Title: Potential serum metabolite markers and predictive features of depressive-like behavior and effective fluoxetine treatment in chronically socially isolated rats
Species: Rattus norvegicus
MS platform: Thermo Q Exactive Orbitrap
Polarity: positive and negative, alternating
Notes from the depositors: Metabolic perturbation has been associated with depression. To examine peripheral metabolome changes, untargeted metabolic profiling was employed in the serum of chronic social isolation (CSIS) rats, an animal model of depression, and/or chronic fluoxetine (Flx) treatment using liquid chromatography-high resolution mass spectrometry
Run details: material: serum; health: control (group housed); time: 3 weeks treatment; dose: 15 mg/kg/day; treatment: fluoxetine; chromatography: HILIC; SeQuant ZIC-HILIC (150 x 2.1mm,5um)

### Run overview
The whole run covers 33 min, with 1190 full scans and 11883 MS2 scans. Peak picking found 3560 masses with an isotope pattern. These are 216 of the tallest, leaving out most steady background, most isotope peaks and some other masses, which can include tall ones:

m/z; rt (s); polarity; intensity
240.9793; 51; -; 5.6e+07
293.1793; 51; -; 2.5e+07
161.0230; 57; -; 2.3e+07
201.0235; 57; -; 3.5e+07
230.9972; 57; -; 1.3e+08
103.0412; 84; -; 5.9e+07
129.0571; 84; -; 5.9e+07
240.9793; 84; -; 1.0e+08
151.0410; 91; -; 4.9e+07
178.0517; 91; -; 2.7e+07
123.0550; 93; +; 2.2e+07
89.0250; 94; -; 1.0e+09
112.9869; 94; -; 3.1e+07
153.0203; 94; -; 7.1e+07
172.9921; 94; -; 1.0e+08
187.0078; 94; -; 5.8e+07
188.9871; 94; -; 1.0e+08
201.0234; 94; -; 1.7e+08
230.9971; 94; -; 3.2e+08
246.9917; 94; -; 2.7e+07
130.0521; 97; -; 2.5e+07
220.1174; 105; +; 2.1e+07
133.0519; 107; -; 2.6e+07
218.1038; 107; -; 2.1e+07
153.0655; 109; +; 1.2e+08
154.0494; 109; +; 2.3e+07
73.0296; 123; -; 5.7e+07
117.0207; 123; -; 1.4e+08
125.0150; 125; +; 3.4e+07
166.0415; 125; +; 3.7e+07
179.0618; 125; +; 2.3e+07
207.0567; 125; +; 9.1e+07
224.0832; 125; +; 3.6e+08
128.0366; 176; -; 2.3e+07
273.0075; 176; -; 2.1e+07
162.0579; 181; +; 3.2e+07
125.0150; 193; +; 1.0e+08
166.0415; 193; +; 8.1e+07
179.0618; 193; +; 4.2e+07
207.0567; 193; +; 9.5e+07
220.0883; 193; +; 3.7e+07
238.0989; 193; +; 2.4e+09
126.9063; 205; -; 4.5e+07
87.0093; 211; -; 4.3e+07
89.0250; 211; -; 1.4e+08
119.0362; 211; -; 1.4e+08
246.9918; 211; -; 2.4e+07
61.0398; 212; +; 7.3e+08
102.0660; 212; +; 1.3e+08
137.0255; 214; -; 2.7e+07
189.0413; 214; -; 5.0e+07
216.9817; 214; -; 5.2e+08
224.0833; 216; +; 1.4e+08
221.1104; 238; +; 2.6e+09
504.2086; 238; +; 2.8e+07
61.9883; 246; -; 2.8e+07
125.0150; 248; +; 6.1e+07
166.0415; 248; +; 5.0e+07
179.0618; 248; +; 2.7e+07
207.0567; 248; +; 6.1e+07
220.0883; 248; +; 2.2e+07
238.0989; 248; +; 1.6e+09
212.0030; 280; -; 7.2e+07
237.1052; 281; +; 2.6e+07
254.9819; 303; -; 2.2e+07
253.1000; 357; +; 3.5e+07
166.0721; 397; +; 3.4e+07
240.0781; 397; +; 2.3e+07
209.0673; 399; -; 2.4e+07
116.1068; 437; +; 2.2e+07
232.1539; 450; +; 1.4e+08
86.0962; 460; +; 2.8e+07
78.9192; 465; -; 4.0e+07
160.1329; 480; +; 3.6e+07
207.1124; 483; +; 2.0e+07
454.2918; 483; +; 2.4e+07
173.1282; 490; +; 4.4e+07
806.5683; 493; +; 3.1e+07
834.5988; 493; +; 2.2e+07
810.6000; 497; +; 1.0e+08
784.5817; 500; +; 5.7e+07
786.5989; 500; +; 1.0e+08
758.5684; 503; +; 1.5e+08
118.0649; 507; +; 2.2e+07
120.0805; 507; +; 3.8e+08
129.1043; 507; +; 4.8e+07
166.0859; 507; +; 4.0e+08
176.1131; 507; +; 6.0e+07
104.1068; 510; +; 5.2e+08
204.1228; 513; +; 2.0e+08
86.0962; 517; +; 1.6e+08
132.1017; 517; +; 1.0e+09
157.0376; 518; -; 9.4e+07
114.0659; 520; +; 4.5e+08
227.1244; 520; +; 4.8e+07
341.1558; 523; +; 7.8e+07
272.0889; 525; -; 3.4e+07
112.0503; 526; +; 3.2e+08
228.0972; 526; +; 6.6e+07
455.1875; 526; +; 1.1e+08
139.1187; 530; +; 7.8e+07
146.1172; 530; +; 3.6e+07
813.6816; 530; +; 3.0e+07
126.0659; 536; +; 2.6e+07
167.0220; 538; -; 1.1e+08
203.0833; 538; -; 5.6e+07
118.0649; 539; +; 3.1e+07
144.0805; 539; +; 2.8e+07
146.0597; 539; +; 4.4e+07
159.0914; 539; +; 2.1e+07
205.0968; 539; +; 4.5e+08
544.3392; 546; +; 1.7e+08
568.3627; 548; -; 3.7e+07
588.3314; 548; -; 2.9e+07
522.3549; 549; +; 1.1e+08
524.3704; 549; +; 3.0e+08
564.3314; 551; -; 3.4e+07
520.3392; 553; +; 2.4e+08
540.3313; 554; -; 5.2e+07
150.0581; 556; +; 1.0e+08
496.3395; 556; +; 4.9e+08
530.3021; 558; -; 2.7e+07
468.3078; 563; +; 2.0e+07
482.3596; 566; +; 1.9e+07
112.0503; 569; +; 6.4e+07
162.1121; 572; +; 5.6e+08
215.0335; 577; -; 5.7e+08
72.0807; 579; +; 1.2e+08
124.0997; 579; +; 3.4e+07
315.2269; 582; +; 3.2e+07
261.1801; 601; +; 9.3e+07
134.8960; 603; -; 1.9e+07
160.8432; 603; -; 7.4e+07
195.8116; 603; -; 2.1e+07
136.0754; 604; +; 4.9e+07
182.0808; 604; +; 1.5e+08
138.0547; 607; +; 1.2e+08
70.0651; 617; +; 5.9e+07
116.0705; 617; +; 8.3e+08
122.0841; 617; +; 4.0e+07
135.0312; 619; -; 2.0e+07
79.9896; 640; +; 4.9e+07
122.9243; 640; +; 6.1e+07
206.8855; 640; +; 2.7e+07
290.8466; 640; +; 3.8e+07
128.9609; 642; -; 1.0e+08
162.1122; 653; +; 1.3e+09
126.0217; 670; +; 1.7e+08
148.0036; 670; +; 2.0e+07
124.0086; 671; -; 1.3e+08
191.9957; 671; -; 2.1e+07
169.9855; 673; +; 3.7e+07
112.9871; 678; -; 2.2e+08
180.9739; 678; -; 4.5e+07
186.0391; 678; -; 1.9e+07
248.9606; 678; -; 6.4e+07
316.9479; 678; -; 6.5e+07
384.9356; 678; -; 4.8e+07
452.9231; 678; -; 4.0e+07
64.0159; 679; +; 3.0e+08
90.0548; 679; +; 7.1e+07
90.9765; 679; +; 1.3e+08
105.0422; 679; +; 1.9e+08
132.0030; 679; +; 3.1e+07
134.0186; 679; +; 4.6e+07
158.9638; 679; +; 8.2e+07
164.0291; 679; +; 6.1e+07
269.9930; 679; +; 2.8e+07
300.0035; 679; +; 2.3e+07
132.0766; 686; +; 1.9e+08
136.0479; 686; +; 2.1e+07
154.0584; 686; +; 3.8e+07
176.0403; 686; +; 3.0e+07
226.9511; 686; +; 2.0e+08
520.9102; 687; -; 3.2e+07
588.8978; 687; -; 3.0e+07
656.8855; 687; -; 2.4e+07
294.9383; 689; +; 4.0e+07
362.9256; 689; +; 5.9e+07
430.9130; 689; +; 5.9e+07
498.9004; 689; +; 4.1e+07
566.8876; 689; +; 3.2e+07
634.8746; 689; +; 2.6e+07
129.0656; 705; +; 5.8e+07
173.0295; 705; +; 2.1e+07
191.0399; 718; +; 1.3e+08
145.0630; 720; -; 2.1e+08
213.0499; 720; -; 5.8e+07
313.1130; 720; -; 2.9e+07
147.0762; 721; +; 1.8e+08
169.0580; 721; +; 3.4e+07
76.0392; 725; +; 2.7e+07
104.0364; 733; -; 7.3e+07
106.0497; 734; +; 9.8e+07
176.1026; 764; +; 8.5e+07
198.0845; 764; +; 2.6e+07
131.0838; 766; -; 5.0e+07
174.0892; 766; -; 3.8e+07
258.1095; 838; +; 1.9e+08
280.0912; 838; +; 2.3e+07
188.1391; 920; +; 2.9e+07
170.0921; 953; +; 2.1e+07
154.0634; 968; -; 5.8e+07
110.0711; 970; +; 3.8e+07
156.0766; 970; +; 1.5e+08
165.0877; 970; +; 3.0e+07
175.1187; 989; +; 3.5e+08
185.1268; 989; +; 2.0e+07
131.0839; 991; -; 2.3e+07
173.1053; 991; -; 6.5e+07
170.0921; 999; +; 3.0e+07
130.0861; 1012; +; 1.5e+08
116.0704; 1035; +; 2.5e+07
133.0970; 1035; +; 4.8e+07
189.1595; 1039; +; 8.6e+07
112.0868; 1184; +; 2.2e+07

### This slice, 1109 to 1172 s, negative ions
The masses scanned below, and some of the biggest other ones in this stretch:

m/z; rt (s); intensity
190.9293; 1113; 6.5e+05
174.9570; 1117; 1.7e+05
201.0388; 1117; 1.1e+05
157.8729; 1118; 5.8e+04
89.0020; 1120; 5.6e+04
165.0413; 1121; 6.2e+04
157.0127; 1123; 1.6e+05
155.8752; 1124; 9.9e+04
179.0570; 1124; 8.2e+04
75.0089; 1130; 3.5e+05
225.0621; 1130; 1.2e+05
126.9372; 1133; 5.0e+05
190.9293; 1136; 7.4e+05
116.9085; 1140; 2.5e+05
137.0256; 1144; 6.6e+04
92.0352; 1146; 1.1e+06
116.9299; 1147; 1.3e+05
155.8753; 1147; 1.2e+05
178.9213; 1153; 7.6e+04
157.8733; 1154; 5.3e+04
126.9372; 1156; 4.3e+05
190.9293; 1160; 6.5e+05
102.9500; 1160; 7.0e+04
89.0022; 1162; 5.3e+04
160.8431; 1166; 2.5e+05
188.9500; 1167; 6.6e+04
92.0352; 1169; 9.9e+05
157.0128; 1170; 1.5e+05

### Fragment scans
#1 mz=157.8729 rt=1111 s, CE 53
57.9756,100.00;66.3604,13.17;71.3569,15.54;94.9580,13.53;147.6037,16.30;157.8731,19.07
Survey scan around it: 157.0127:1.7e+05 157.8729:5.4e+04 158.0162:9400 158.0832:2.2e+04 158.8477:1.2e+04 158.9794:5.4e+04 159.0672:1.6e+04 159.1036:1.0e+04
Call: Reads as inorganic or metal-containing ion. A better scan would help confirm this.

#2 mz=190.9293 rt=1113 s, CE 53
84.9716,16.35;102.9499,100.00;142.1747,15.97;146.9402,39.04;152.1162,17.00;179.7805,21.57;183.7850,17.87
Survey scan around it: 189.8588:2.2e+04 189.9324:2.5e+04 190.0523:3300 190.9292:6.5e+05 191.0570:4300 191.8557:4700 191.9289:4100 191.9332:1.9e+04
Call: Reads as inorganic or metal-containing ion.

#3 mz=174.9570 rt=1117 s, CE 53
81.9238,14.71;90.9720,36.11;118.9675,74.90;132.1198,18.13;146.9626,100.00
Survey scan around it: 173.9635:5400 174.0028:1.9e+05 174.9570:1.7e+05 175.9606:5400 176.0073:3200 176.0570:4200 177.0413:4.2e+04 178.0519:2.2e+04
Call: Reads as inorganic or metal-containing ion. A better scan would help confirm this.

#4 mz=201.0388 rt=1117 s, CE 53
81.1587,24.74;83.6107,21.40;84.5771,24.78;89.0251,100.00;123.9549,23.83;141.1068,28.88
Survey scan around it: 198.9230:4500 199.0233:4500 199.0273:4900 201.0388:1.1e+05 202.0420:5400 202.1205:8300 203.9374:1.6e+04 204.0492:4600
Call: Ion formula probably C7H6N4NaO2-. This ion alone may not settle the call. Some main peaks are unassigned, so the spectrum may be mixed.

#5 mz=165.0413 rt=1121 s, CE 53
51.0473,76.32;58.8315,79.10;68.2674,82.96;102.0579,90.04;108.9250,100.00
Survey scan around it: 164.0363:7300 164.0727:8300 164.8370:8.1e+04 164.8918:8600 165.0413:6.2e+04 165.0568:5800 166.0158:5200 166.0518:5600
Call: Ion formula probably C6H5N4O2-. Some main peaks are unassigned, so the spectrum may be mixed. The spectrum may be mixed.

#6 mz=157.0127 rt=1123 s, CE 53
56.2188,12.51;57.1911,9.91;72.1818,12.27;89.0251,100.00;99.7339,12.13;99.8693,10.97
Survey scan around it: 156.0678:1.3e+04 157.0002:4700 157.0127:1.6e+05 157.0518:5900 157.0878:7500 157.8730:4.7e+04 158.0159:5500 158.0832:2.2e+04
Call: Ion formula probably C5H2N4NaO-. This ion alone may not settle the call. Some main peaks are unassigned, so the spectrum may be mixed.

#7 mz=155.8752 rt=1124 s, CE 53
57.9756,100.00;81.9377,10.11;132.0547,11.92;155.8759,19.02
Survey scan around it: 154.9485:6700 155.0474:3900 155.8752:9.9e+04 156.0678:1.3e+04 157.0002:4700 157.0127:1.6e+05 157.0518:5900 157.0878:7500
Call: Reads as inorganic or metal-containing ion. A better scan would help confirm this.

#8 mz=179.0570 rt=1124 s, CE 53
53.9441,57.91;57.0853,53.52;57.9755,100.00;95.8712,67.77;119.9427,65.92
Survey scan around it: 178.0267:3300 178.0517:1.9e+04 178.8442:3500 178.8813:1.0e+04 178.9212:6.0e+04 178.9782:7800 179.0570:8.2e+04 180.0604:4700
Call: Ion formula probably C7H7N4O2-. A better scan would help confirm this. Some main peaks are unassigned, so the spectrum may be mixed. The spectrum may be mixed.

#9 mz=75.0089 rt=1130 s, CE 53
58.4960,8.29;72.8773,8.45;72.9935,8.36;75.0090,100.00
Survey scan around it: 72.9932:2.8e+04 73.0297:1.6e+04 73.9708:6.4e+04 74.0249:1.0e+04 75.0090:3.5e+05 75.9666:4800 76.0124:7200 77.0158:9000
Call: Likely formula C2H4O3 ([M-H]-, ion C2H3O3-).

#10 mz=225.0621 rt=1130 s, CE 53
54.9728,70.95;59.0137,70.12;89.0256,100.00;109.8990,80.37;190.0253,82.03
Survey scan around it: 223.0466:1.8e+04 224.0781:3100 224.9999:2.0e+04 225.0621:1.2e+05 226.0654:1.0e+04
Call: Ion formula probably C8H9N4O4-. This ion alone may not settle the call.

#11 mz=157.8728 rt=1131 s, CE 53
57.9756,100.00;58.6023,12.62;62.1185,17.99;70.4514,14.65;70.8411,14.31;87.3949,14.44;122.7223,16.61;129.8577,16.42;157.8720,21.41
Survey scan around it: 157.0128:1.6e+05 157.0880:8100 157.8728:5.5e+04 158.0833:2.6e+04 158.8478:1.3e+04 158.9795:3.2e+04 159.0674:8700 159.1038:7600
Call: Reads as inorganic or metal-containing ion. A better scan would help confirm this.

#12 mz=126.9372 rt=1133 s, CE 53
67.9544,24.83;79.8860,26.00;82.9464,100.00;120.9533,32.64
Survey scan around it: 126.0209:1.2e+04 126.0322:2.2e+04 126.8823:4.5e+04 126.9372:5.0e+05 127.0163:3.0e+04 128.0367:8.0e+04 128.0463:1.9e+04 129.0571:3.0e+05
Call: Reads as inorganic or metal-containing ion.

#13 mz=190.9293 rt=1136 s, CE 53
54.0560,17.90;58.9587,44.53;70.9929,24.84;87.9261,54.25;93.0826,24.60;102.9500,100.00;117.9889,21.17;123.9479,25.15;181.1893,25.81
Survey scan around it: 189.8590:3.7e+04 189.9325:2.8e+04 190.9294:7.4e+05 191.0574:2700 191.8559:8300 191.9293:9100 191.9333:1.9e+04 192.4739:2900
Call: Reads as inorganic or metal-containing ion.

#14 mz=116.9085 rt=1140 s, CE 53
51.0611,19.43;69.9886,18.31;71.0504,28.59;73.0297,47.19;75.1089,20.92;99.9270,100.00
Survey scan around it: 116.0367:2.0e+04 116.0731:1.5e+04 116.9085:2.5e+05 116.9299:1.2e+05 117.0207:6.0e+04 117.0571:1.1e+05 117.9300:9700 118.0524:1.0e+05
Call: Unknown. The spectrum may be mixed.

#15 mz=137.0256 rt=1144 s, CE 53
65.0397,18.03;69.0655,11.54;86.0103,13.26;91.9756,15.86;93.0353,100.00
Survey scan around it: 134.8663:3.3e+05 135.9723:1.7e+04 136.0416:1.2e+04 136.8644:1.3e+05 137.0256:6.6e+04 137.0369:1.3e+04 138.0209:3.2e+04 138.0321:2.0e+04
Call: Neutral losses: CO2 to 93.0353. The spectrum may be mixed.

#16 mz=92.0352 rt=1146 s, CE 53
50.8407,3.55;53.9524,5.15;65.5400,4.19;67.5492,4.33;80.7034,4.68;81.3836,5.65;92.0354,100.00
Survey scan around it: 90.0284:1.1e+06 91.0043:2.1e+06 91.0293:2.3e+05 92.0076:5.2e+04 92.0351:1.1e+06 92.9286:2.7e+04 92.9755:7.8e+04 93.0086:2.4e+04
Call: Ion formula probably C2H6NO3-. A better scan would help confirm this.

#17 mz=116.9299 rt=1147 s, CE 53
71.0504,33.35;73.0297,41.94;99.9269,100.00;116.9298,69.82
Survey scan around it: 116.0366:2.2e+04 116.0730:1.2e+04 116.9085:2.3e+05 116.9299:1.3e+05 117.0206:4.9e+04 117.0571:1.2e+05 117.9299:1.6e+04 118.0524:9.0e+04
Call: Reads as inorganic or metal-containing ion. A better scan would help confirm this. The spectrum may be mixed.

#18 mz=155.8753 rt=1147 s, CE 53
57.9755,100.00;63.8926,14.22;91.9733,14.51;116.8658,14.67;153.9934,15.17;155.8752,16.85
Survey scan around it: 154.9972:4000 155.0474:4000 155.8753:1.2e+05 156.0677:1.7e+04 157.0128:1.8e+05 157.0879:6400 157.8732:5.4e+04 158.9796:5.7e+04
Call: Reads as inorganic or metal-containing ion.

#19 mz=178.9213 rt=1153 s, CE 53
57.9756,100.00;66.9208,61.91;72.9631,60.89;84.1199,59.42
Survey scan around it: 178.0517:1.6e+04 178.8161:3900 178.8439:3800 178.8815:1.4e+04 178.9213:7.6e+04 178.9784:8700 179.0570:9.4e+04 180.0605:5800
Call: Reads as inorganic or metal-containing ion. The spectrum may be mixed.

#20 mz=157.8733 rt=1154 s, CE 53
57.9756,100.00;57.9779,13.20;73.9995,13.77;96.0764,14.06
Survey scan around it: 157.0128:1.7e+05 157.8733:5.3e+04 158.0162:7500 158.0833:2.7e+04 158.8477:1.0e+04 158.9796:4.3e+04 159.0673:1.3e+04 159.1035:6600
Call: Reads as inorganic or metal-containing ion.

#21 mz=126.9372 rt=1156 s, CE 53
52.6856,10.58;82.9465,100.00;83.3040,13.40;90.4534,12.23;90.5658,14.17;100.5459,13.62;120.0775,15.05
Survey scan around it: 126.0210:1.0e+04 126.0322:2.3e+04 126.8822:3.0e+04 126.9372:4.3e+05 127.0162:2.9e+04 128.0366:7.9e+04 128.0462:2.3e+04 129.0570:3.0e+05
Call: Reads as inorganic or metal-containing ion. A better scan would help confirm this.

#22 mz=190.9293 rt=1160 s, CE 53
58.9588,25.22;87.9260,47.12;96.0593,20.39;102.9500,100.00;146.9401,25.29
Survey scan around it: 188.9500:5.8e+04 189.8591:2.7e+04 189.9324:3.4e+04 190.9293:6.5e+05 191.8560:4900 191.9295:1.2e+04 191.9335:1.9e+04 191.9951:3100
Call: Reads as inorganic or metal-containing ion.

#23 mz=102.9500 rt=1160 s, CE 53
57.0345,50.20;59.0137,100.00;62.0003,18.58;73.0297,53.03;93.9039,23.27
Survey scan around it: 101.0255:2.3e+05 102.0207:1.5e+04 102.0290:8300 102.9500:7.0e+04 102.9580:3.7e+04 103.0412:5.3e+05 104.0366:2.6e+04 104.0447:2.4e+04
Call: No annotation. The spectrum may be mixed.

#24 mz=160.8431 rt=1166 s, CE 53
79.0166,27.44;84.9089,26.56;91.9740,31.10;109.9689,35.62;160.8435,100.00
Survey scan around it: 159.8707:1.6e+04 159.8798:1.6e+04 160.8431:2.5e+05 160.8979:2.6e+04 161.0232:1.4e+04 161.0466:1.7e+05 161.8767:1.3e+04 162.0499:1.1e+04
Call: Reads as inorganic or metal-containing ion.

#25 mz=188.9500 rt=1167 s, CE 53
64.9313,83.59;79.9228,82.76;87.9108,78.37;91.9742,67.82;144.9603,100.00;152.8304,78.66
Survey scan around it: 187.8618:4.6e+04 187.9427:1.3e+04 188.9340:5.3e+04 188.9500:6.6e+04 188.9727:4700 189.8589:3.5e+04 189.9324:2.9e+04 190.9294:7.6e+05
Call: Reads as inorganic or metal-containing ion.

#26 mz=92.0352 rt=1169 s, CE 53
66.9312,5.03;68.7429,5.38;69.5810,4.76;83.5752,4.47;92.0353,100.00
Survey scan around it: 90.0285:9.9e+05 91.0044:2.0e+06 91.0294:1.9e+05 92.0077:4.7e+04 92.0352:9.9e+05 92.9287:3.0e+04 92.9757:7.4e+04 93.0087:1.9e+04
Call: Ion formula C2H6NO3-; adduct and structure open. A better scan would help confirm this.

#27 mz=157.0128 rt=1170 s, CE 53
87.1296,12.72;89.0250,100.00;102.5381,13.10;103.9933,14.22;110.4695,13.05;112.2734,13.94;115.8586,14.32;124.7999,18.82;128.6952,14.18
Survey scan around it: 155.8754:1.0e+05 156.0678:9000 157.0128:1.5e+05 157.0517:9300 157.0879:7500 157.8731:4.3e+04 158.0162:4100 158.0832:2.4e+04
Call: Ion formula probably C5H2N4NaO-. This ion alone may not settle the call. Some main peaks are unassigned, so the spectrum may be mixed.

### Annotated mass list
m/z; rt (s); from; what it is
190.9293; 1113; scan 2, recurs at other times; probably an inorganic or metal-containing ion (perhaps background, or a peak's tail)
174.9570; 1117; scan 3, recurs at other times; probably an inorganic or metal-containing ion (perhaps background, or a peak's tail)
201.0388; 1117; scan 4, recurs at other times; tentatively C7H6N4NaO2- (the spectrum may be mixed) (perhaps background, or a peak's tail)
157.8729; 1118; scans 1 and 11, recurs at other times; probably an inorganic or metal-containing ion (perhaps background, or a peak's tail)
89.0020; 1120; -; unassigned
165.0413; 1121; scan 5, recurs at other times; tentatively C6H5N4O2- (the spectrum may be mixed) (perhaps background, or a peak's tail)
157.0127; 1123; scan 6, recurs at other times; tentatively C5H2N4NaO- (the spectrum may be mixed) (perhaps background, or a peak's tail)
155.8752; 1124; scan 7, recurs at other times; probably an inorganic or metal-containing ion (perhaps background, or a peak's tail)
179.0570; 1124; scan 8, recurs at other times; tentatively C7H7N4O2- (the spectrum may be mixed) (perhaps background, or a peak's tail)
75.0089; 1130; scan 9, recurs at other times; probably C2H4O3 [M-H]- (perhaps background, or a peak's tail)
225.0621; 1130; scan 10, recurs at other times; tentatively C8H9N4O4- (perhaps background, or a peak's tail)
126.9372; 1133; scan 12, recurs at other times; probably an inorganic or metal-containing ion (perhaps background, or a peak's tail)
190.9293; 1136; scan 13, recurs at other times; probably an inorganic or metal-containing ion (perhaps background, or a peak's tail)
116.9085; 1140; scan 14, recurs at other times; unassigned (perhaps background, or a peak's tail)
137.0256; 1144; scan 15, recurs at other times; unassigned (perhaps background, or a peak's tail)
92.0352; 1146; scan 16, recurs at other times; tentatively C2H6NO3- (perhaps background, or a peak's tail)
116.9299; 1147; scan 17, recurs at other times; probably an inorganic or metal-containing ion (perhaps background, or a peak's tail)
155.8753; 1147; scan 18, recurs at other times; probably an inorganic or metal-containing ion (perhaps background, or a peak's tail)
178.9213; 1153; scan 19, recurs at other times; probably an inorganic or metal-containing ion (perhaps background, or a peak's tail)
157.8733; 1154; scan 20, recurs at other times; probably an inorganic or metal-containing ion (perhaps background, or a peak's tail)
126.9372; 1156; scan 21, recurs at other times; probably an inorganic or metal-containing ion (perhaps background, or a peak's tail)
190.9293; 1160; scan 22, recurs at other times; probably an inorganic or metal-containing ion (perhaps background, or a peak's tail)
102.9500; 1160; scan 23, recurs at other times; unassigned (perhaps background, or a peak's tail)
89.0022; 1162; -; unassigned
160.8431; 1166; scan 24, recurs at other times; probably an inorganic or metal-containing ion (perhaps background, or a peak's tail)
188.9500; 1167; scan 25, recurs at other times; probably an inorganic or metal-containing ion (perhaps background, or a peak's tail)
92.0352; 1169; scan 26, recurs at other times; probably C2H6NO3- (perhaps background, or a peak's tail)
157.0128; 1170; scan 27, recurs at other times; tentatively C5H2N4NaO- (the spectrum may be mixed) (perhaps background, or a peak's tail)